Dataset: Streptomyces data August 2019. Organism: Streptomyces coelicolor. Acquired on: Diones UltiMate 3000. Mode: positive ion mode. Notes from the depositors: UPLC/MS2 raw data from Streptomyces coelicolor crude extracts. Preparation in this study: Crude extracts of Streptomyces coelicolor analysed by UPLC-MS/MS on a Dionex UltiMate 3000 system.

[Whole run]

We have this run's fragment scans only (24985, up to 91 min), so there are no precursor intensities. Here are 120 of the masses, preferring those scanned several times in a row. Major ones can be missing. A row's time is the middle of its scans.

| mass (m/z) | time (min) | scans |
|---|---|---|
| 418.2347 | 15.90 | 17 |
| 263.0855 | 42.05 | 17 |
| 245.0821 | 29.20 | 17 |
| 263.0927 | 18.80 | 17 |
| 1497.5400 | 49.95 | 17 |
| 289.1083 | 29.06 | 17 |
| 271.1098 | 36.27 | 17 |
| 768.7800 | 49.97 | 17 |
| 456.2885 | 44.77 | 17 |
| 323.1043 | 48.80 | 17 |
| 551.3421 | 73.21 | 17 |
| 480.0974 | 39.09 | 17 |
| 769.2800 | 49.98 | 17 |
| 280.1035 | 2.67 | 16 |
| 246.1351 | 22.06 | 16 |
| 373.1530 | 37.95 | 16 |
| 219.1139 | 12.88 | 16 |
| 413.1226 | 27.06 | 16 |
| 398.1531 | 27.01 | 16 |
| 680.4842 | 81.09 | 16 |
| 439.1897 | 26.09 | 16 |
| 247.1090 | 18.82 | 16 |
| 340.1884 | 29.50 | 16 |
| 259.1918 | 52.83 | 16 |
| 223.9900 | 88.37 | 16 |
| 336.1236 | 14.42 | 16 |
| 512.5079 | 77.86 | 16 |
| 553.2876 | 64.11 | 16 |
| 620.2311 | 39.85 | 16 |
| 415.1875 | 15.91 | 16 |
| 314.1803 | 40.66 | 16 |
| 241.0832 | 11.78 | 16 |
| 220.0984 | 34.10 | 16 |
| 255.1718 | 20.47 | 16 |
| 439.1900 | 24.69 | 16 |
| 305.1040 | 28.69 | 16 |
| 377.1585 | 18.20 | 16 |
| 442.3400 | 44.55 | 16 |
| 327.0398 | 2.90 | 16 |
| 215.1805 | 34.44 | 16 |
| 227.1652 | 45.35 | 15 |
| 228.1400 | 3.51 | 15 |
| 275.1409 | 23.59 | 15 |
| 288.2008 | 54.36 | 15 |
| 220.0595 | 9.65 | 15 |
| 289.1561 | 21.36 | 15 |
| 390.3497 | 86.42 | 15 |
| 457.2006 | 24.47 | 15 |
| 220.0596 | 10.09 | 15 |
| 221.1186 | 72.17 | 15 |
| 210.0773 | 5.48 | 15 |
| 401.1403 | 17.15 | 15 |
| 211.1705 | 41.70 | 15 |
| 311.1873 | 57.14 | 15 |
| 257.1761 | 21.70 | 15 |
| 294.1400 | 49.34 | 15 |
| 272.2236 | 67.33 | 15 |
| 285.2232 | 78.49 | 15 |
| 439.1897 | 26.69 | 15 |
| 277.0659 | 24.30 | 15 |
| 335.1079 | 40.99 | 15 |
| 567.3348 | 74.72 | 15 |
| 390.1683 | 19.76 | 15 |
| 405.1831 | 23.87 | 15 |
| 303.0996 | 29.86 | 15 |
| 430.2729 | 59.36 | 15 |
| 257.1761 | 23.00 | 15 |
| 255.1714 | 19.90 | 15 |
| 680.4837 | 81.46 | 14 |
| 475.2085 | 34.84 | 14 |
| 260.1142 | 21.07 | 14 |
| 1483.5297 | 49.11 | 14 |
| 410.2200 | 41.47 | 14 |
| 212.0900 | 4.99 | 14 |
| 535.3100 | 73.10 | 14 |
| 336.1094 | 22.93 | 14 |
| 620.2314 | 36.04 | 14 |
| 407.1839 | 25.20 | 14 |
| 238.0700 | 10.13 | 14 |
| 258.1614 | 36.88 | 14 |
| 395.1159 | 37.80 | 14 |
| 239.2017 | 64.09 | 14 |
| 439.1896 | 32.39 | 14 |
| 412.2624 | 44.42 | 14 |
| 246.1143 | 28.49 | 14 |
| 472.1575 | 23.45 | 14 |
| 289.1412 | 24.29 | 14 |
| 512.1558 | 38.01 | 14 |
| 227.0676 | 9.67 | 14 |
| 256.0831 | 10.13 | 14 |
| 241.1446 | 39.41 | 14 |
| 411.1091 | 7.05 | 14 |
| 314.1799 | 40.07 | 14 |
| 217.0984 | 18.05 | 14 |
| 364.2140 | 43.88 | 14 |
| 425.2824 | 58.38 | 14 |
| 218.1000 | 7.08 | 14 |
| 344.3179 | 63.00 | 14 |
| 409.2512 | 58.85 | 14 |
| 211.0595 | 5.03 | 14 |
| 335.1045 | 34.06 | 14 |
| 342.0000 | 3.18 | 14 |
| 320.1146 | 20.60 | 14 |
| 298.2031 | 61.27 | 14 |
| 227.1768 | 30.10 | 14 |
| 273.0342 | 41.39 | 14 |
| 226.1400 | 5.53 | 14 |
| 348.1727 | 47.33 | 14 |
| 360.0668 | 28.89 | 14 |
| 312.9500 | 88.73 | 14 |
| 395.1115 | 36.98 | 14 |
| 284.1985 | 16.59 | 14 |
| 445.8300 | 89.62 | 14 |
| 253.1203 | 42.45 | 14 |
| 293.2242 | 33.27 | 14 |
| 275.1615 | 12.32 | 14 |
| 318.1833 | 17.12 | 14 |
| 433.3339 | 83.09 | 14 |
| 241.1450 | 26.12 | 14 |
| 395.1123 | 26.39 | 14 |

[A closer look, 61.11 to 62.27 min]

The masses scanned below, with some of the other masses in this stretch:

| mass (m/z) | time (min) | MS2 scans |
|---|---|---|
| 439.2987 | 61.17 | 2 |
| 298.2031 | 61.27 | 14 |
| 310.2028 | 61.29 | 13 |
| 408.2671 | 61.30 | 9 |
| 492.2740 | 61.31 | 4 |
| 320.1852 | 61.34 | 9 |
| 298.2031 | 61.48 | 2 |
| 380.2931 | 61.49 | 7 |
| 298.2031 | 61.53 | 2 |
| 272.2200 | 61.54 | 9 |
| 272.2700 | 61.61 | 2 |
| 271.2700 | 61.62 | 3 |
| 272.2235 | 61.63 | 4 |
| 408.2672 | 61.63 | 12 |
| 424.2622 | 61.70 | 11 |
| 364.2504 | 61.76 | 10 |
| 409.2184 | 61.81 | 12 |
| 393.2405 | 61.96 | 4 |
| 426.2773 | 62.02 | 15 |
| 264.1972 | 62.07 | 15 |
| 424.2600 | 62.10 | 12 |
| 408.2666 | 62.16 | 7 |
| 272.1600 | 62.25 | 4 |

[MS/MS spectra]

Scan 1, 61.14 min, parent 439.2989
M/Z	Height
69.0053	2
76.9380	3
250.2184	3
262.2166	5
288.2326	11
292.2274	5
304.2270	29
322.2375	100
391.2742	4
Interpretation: Ion formula probably C27H39N2O3+. (p = 0.85).
Peak assignments:
- 322.2375: C19H32NO3+ (loss of C8H7N)
- 304.2270: C19H30NO2+ (loss of C8H9NO)
- 292.2274: C18H30NO2+ (loss of C9H9NO)
- 288.2326: C19H30NO+ (loss of C8H9NO2)
- 262.2166: C17H28NO+ (loss of C10H11NO2)

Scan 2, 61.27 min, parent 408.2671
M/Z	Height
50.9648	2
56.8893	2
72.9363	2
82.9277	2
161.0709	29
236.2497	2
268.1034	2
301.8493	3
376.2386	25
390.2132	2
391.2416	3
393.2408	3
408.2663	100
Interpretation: Ion formula probably C25H34N3O2+. This scan alone may not settle the call. (p = 0.77).
Peak assignments:
- 408.2663: C25H34N3O2+ precursor
- 393.2408: C24H31N3O2+•
- 376.2386: C24H30N3O+ (loss of CH4O)
- 161.0709: C9H9N2O+
Possible structures for C25H33N3O2 [M+H]+ (probability):
- Premarineosin A, COC1=CC(c2ccc[nH]2)=NC12OC(C)CC1CCCCCCCc3ccc([nH]3)C12: 0.27
- COC1=CC(c2ccc[nH]2)=NC1=Cc1ccc(CCCCCCCCCC(C)=O)[nH]1: 0.05
- something else: 0.68

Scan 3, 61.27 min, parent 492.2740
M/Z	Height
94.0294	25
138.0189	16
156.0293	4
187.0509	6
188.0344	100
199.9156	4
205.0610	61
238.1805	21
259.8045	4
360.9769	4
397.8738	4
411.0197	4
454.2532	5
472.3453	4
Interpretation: By mass alone: 94.0294 C5H4NO+. Candidate ion formulas, none certain: C25H38N3O7+, score 0.11. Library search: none.

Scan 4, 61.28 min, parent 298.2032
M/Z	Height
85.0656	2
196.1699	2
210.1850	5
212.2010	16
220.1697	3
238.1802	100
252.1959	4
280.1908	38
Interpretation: Ion C16H28NO4+, likely [M+H]+ of C16H27NO4; structure open. (p = 0.98).
Peak assignments:
- 280.1908: C16H26NO3+ (loss of H2O)
- 252.1959: C15H26NO2+ (loss of CH2O2)
- 238.1802: C14H24NO2+ (loss of C2H4O2)
- 212.2010: C13H26NO+ (loss of C3H2O3)
- 210.1850: C13H24NO+ (loss of C3H4O3)

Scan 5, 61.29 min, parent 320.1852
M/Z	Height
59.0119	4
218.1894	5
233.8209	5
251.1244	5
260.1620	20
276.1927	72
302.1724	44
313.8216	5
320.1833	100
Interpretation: Comes out with scan 4, and together they fit one molecule, C16H27NO4, as [M+H]+ there and [M+Na]+ here. So this ion is probably C16H27NNaO4+.
Peak assignments:
- 320.1833: C16H27NNaO4+ precursor
- 302.1724: C16H25NNaO3+ (loss of H2O)
- 276.1927: C15H27NNaO2+ (loss of CO2)
- 260.1620: C14H23NNaO2+ (loss of C2H4O2)
- 218.1894: C13H25NNa+ (loss of C3H2O4)

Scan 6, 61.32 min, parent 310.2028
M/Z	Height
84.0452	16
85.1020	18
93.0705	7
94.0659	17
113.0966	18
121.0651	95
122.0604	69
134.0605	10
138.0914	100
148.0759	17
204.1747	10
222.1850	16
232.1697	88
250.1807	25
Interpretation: Composition C17H28NO4+; not identified further. (p = 0.99).
Peak assignments:
- 250.1807: C15H24NO2+ (loss of C2H4O2)
- 232.1697: C15H22NO+ (loss of C2H6O3)
- 222.1850: C14H24NO+ (loss of C3H4O3)
- 204.1747: C14H22N+ (loss of C3H6O4)
- 148.0759: C9H10NO+ (loss of C8H18O3)
- 138.0914: C8H12NO+ (loss of C9H16O3)
- 134.0605: C8H8NO+ (loss of C9H20O3)
- 122.0604: C7H8NO+ (loss of C10H20O3)
- 121.0651: C8H9O+ (loss of C9H19NO3)
- 113.0966: C7H13O+ (loss of C10H15NO3)
- 94.0659: C6H8N+
- 93.0705: C7H9+
- 85.1020: C6H13+
- 84.0452: C4H6NO+

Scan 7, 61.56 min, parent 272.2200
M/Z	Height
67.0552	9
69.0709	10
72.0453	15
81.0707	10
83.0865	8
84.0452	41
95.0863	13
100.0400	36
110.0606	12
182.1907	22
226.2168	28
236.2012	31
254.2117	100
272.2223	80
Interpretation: By mass alone: 72.0453 C3H6NO+, 69.0709 C5H9+, 67.0552 C5H7+. No formula scored well. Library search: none.

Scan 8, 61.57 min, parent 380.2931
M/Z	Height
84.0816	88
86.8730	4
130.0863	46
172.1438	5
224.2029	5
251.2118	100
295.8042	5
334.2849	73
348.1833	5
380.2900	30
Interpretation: Ion C21H38N3O3+, likely [M+H]+ of C21H37N3O3; structure open. (p = 0.88).
Peak assignments:
- 380.2900: C21H38N3O3+ precursor
- 334.2849: C20H36N3O+ (loss of CH2O2)
- 251.2118: C15H27N2O+ (loss of C6H11NO2)
- 130.0863: C6H12NO2+
- 84.0816: C5H10N+
Possible structures for C21H37N3O3 [M+H]+ (probability):
- NC(CCCCNC(=O)CCCCCCCCCCn1cccc1)C(=O)O (in silico): 0.15
- CC1(C)NC2CCC(C2)C(=O)C2(NCCCCC(N)C(=O)O)CCCC1C2: 0.04
- His-C15:0, CCCCCCCCCCCCCCC(=O)NC(Cc1ncc[nH]1)C(=O)O: 0.04
- NCCCCC(NC(=O)CCCCCCCCCCn1cccc1)C(=O)O (in silico): 0.03
- something else: 0.74

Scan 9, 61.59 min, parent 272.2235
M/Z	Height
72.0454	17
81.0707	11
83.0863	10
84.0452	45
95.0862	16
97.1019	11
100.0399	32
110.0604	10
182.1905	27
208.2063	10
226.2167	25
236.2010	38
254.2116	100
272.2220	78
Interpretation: Level 3: related to the [M+H]+ ion of 2-hydroxypentadecanal oxime, CCCCCCCCCCCCCC(O)C=NO, with +O -H2 (+13.9793 Da). 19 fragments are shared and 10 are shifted. Formula C15H29NO3, [M+H]+. The scaffold is a hypothesis.
Peak assignments:
- 272.2220: C15H30NO3+ precursor
- 254.2116: C15H28NO2+ (loss of H2O)
- 236.2010: C15H26NO+ (loss of 2 H2O)
- 110.0604: C6H8NO+
- 100.0399: C4H6NO2+ (loss of C11H24O)
- 97.1019: C7H13+ (loss of C8H17NO3)
- 95.0862: C7H11+ (loss of C8H19NO3)
- 84.0452: C4H6NO+ (loss of C11H24O2)
- 83.0863: C6H11+ (loss of C9H19NO3)
- 81.0707: C6H9+ (loss of C9H21NO3)
- 72.0454: C3H6NO+

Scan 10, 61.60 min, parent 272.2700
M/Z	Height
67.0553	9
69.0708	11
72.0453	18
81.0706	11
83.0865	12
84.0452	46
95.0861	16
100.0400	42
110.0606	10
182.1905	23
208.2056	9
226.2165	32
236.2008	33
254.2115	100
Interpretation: By mass alone: 83.0865 C6H11+, 72.0453 C3H6NO+, 69.0708 C5H9+, 67.0553 C5H7+. No formula scored well. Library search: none.

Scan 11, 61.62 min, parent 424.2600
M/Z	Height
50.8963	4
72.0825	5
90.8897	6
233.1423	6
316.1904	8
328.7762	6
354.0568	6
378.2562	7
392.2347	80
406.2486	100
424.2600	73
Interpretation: Likely COC1=CC(c2ccc[nH]2)=NC1=Cc1ccc(CCCCCCCCCCC(=O)O)[nH]1 or a close isomer (C25H33N3O3, [M+H]+). (p = 0.71).
Peak assignments:
- 424.2600: C25H34N3O3+ precursor
- 406.2486: C25H32N3O2+ (loss of H2O)
- 392.2347: C24H30N3O2+ (loss of CH4O)
- 378.2562: C24H32N3O+ (loss of CH2O2)
- 316.1904: C19H26NO3+ (loss of C6H8N2)

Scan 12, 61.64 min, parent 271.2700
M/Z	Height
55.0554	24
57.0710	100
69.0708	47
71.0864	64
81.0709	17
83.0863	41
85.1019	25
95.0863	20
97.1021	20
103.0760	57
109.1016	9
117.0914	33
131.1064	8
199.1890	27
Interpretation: By mass alone: 71.0864 C5H11+, 69.0708 C5H9+. No formula scored well. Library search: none.

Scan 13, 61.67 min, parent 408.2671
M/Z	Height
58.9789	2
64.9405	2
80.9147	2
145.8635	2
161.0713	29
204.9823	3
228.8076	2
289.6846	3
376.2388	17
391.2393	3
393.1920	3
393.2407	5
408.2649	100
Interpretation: Ion C25H34N3O2+, likely [M+H]+ of C25H33N3O2; structure open. This scan alone may not settle the call. (p = 0.71).
Peak assignments:
- 408.2649: C25H34N3O2+ precursor
- 393.2407: C24H31N3O2+•
- 391.2393: C25H31N2O2+ (loss of NH3)
- 376.2388: C24H30N3O+ (loss of CH4O)
- 161.0713: C9H9N2O+
Possible structures for C25H33N3O2 [M+H]+ (probability):
- Premarineosin A, COC1=CC(c2ccc[nH]2)=NC12OC(C)CC1CCCCCCCc3ccc([nH]3)C12: 0.27
- COC1=CC(c2ccc[nH]2)=NC1=Cc1ccc(CCCCCCCCCC(C)=O)[nH]1: 0.05
- something else: 0.68

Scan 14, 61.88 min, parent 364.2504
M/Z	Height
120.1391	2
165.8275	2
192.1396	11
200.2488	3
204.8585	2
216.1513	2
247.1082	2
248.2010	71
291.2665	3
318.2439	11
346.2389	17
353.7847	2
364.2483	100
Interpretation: Ion C21H34NO4+, likely [M+H]+ of C21H33NO4; structure open. (p = 0.81).
Peak assignments:
- 364.2483: C21H34NO4+ precursor
- 346.2389: C21H32NO3+ (loss of H2O)
- 318.2439: C20H32NO2+ (loss of CH2O2)
- 248.2010: C16H26NO+ (loss of C5H8O3)
- 192.1396: C12H18NO+ (loss of C9H16O3)

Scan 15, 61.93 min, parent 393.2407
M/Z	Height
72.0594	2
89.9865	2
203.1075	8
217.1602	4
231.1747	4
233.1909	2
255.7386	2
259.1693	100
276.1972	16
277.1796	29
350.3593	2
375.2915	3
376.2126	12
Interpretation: Ion formula probably C21H33N2O5+. (p = 0.76).
Peak assignments:
- 376.2126: C21H30NO5+ (loss of NH3)
- 277.1796: C17H25O3+ (loss of C4H8N2O2)
- 276.1972: C17H26NO2+ (loss of C4H7NO3)
- 259.1693: C17H23O2+ (loss of C4H10N2O3)
- 203.1075: C13H15O2+ (loss of C8H18N2O3)

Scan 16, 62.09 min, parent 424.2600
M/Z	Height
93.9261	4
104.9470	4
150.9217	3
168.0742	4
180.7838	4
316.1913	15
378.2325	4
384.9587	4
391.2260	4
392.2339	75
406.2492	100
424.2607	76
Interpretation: Likely COC1=CC(c2ccc[nH]2)=NC1=Cc1ccc(CCCCCCCCCCC(=O)O)[nH]1 or a close isomer (C25H33N3O3, [M+H]+). (p = 0.71).
Peak assignments:
- 424.2607: C25H34N3O3+ precursor
- 406.2492: C25H32N3O2+ (loss of H2O)
- 392.2339: C24H30N3O2+ (loss of CH4O)
- 316.1913: C19H26NO3+ (loss of C6H8N2)

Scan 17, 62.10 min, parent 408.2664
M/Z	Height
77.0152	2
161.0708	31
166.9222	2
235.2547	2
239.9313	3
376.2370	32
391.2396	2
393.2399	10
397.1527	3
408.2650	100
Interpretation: No formula scored well. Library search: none.

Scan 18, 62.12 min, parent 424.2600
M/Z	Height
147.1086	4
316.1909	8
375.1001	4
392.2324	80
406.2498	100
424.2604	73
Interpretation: Likely COC1=CC(c2ccc[nH]2)=NC1=Cc1ccc(CCCCCCCCCCC(=O)O)[nH]1 or a close isomer (C25H33N3O3, [M+H]+). (p = 0.72).
Peak assignments:
- 424.2604: C25H34N3O3+ precursor
- 406.2498: C25H32N3O2+ (loss of H2O)
- 392.2324: C24H30N3O2+ (loss of CH4O)
- 316.1909: C19H26NO3+ (loss of C6H8N2)

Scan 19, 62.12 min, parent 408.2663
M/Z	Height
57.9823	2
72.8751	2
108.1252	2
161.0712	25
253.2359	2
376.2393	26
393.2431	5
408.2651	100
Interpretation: Losses from the precursor: CH4O to 376.2393. Candidate ion formulas, none certain: C25H34N3O2+, score 0.72. Top candidate: [M+H]+ of C25H33N3O2. If C25H34N3O2+: assigned ions: 376.2393 C24H30N3O+, 161.0712 C9H9N2O+. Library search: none.

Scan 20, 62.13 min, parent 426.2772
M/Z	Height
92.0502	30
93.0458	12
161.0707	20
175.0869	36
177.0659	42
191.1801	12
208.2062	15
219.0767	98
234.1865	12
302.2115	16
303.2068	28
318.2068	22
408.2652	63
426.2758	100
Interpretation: Losses from the precursor: H2O to 408.2652. Candidate ion formulas, none certain: C25H36N3O3+, score 0.89. Top candidate: [M+H]+ of C25H35N3O3. If C25H36N3O3+: peaks explained: 408.2652 C25H34N3O2+, 318.2068 C19H28NO3+, 303.2068 C18H27N2O2+, 302.2115 C19H28NO2+, 234.1865 C15H24NO+, 219.0767 C11H11N2O3+, 208.2062 C14H26N+, 191.1801 C14H23+, 177.0659 C9H9N2O2+, 175.0869 C10H11N2O+, 161.0707 C9H9N2O+, 93.0458 C5H5N2+, 92.0502 C6H6N+. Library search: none.

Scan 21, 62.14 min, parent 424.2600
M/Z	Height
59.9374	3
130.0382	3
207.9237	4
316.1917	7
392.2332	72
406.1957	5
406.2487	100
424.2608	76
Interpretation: Likely COC1=CC(c2ccc[nH]2)=NC1=Cc1ccc(CCCCCCCCCCC(=O)O)[nH]1 or a close isomer (C25H33N3O3, [M+H]+). (p = 0.71).
Peak assignments:
- 424.2608: C25H34N3O3+ precursor
- 406.2487: C25H32N3O2+ (loss of H2O)
- 392.2332: C24H30N3O2+ (loss of CH4O)
- 316.1917: C19H26NO3+ (loss of C6H8N2)

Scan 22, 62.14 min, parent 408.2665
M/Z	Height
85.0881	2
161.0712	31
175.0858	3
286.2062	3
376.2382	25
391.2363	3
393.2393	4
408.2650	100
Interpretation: Losses from the precursor: CH4O to 376.2382. No formula scored well. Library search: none.

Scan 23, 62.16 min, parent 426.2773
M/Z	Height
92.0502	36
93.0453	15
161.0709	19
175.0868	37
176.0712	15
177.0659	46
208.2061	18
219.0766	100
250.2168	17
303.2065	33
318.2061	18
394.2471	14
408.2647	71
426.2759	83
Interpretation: Losses from the precursor: H2O to 408.2647. Candidate ion formulas, none certain: C25H36N3O3+, score 0.89. Top candidate: [M+H]+ of C25H35N3O3. If C25H36N3O3+: peaks explained: 408.2647 C25H34N3O2+, 318.2061 C19H28NO3+, 303.2065 C18H27N2O2+, 250.2168 C16H28NO+, 219.0766 C11H11N2O3+, 208.2061 C14H26N+, 177.0659 C9H9N2O2+, 176.0712 C10H10NO2+, 175.0868 C10H11N2O+, 161.0709 C9H9N2O+, 93.0453 C5H5N2+, 92.0502 C6H6N+. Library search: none.

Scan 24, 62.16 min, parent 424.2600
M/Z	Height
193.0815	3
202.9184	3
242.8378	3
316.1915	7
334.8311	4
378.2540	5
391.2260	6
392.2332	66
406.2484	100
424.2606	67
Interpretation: Likely COC1=CC(c2ccc[nH]2)=NC1=Cc1ccc(CCCCCCCCCCC(=O)O)[nH]1 or a close isomer (C25H33N3O3, [M+H]+). (p = 0.72).
Peak assignments:
- 424.2606: C25H34N3O3+ precursor
- 406.2484: C25H32N3O2+ (loss of H2O)
- 392.2332: C24H30N3O2+ (loss of CH4O)
- 378.2540: C24H32N3O+ (loss of CH2O2)
- 316.1915: C19H26NO3+ (loss of C6H8N2)

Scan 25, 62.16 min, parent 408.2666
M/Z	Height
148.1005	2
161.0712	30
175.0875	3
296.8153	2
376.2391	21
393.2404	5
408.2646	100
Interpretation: Losses from the precursor: CH4O to 376.2391. Candidate ion formulas, none certain: C25H34N3O2+, score 0.87. Top candidate: [M+H]+ of C25H33N3O2. If C25H34N3O2+: peaks explained: 376.2391 C24H30N3O+, 175.0875 C10H11N2O+, 161.0712 C9H9N2O+. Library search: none.

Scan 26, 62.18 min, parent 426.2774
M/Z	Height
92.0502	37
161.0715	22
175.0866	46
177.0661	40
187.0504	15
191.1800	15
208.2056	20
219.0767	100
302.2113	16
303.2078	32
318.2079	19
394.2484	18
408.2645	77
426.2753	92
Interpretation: Losses from the precursor: H2O to 408.2645, CH4O to 394.2484. Candidate ion formulas, none certain: C25H36N3O3+, score 0.87. Top candidate: [M+H]+ of C25H35N3O3. If C25H36N3O3+: peaks explained: 408.2645 C25H34N3O2+, 394.2484 C24H32N3O2+, 318.2079 C19H28NO3+, 303.2078 C18H27N2O2+, 302.2113 C19H28NO2+, 219.0767 C11H11N2O3+, 208.2056 C14H26N+, 191.1800 C14H23+, 187.0504 C10H7N2O2+, 177.0661 C9H9N2O2+, 175.0866 C10H11N2O+, 161.0715 C9H9N2O+, 92.0502 C6H6N+. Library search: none.

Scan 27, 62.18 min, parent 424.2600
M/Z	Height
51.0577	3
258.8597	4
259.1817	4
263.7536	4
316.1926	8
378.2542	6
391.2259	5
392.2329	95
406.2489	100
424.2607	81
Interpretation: Likely COC1=CC(c2ccc[nH]2)=NC1=Cc1ccc(CCCCCCCCCCC(=O)O)[nH]1 or a close isomer (C25H33N3O3, [M+H]+). (p = 0.72).
Peak assignments:
- 424.2607: C25H34N3O3+ precursor
- 406.2489: C25H32N3O2+ (loss of H2O)
- 392.2329: C24H30N3O2+ (loss of CH4O)
- 378.2542: C24H32N3O+ (loss of CH2O2)
- 316.1926: C19H26NO3+ (loss of C6H8N2)

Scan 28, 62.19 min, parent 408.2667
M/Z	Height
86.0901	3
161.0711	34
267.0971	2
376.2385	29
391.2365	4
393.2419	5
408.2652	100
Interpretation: Losses from the precursor: CH4O to 376.2385. No formula scored well. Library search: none.

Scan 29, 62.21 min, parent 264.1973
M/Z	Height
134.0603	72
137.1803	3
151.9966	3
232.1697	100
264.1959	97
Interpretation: Ion C16H26NO2+, likely [M+H]+ of C16H25NO2; structure open. (p = 0.79).
Peak assignments:
- 264.1959: C16H26NO2+ precursor
- 232.1697: C15H22NO+ (loss of CH4O)
- 134.0603: C8H8NO+ (loss of C8H18O)
Possible structures for C16H25NO2 [M+H]+ (probability):
- CC(=NO)c1cc(C(C)(C)C)c(O)c(C(C)(C)C)c1: 0.13
- methyl 2-amino-5-octylbenzoate, CCCCCCCCc1ccc(N)c(C(=O)OC)c1: 0.03
- methyl 2-(heptan-2-ylamino)-5-methylbenzoate, CCCCCC(C)Nc1ccc(C)cc1C(=O)OC: 0.03
- something else: 0.81

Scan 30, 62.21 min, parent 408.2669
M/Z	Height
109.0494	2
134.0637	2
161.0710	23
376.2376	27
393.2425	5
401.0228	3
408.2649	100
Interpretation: Candidate ion formulas, none certain: C25H34N3O2+, score 0.76. Top candidate: [M+H]+ of C25H33N3O2. If C25H34N3O2+: assigned product ions: 376.2376 C24H30N3O+, 161.0710 C9H9N2O+. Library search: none.

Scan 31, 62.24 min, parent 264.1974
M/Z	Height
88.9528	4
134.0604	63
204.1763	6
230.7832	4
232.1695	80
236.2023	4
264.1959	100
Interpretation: Ion C16H26NO2+, likely [M+H]+ of C16H25NO2; structure open. (p = 0.94).
Peak assignments:
- 264.1959: C16H26NO2+ precursor
- 236.2023: C15H26NO+ (loss of CO)
- 232.1695: C15H22NO+ (loss of CH4O)
- 204.1763: C14H22N+ (loss of C2H4O2)
- 134.0604: C8H8NO+ (loss of C8H18O)

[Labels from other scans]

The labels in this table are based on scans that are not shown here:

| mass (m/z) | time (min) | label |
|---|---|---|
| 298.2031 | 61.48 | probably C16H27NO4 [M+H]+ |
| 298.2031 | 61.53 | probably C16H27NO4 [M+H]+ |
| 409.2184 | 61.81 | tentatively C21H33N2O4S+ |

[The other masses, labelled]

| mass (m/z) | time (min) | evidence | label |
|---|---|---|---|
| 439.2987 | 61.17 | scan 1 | tentatively C27H39N2O3+ |
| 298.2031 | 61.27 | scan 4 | probably C16H27NO4 [M+H]+ |
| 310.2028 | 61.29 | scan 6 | C17H28NO4+ |
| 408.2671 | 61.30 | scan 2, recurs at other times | tentatively C25H34N3O2+ (perhaps background, or a peak's tail) |
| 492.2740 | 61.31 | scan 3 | unknown |
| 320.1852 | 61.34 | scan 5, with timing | probably [M+Na]+ of the molecule that gives 298.2031 (C16H27NO4) |
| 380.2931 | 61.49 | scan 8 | probably C21H37N3O3 [M+H]+ |
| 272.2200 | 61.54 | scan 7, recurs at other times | unknown (perhaps background, or a peak's tail) |
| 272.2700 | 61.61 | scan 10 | unknown |
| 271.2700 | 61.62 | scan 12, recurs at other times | unknown (perhaps background, or a peak's tail) |
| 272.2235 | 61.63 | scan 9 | probably C15H29NO3 [M+H]+ |
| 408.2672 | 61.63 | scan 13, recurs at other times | probably C25H33N3O2 [M+H]+ (perhaps background, or a peak's tail) |
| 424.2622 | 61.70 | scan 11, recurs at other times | likely COC1=CC(c2ccc[nH]2)=NC1=Cc1ccc(CCCCCCCCCCC(=O)O)[nH]1 or an isomer, C25H33N3O3 [M+H]+ (perhaps background, or a peak's tail) |
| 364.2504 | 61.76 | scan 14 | probably C21H33NO4 [M+H]+ |
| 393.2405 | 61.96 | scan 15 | tentatively C21H33N2O5+ |
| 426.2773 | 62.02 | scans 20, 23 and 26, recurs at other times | unknown (perhaps background, or a peak's tail) |
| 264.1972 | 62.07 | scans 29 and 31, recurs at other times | probably C16H25NO2 [M+H]+ (perhaps background, or a peak's tail) |
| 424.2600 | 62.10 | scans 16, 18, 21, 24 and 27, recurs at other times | likely COC1=CC(c2ccc[nH]2)=NC1=Cc1ccc(CCCCCCCCCCC(=O)O)[nH]1 or an isomer, C25H33N3O3 [M+H]+ (perhaps background, or a peak's tail) |
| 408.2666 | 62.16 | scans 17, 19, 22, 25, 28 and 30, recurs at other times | unknown (perhaps background, or a peak's tail) |
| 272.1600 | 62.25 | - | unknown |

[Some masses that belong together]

- At 61.27 min, 2 masses probably come from one molecule, C16H27NO4: 298.2031 [M+H]+ and 320.1852 [M+Na]+.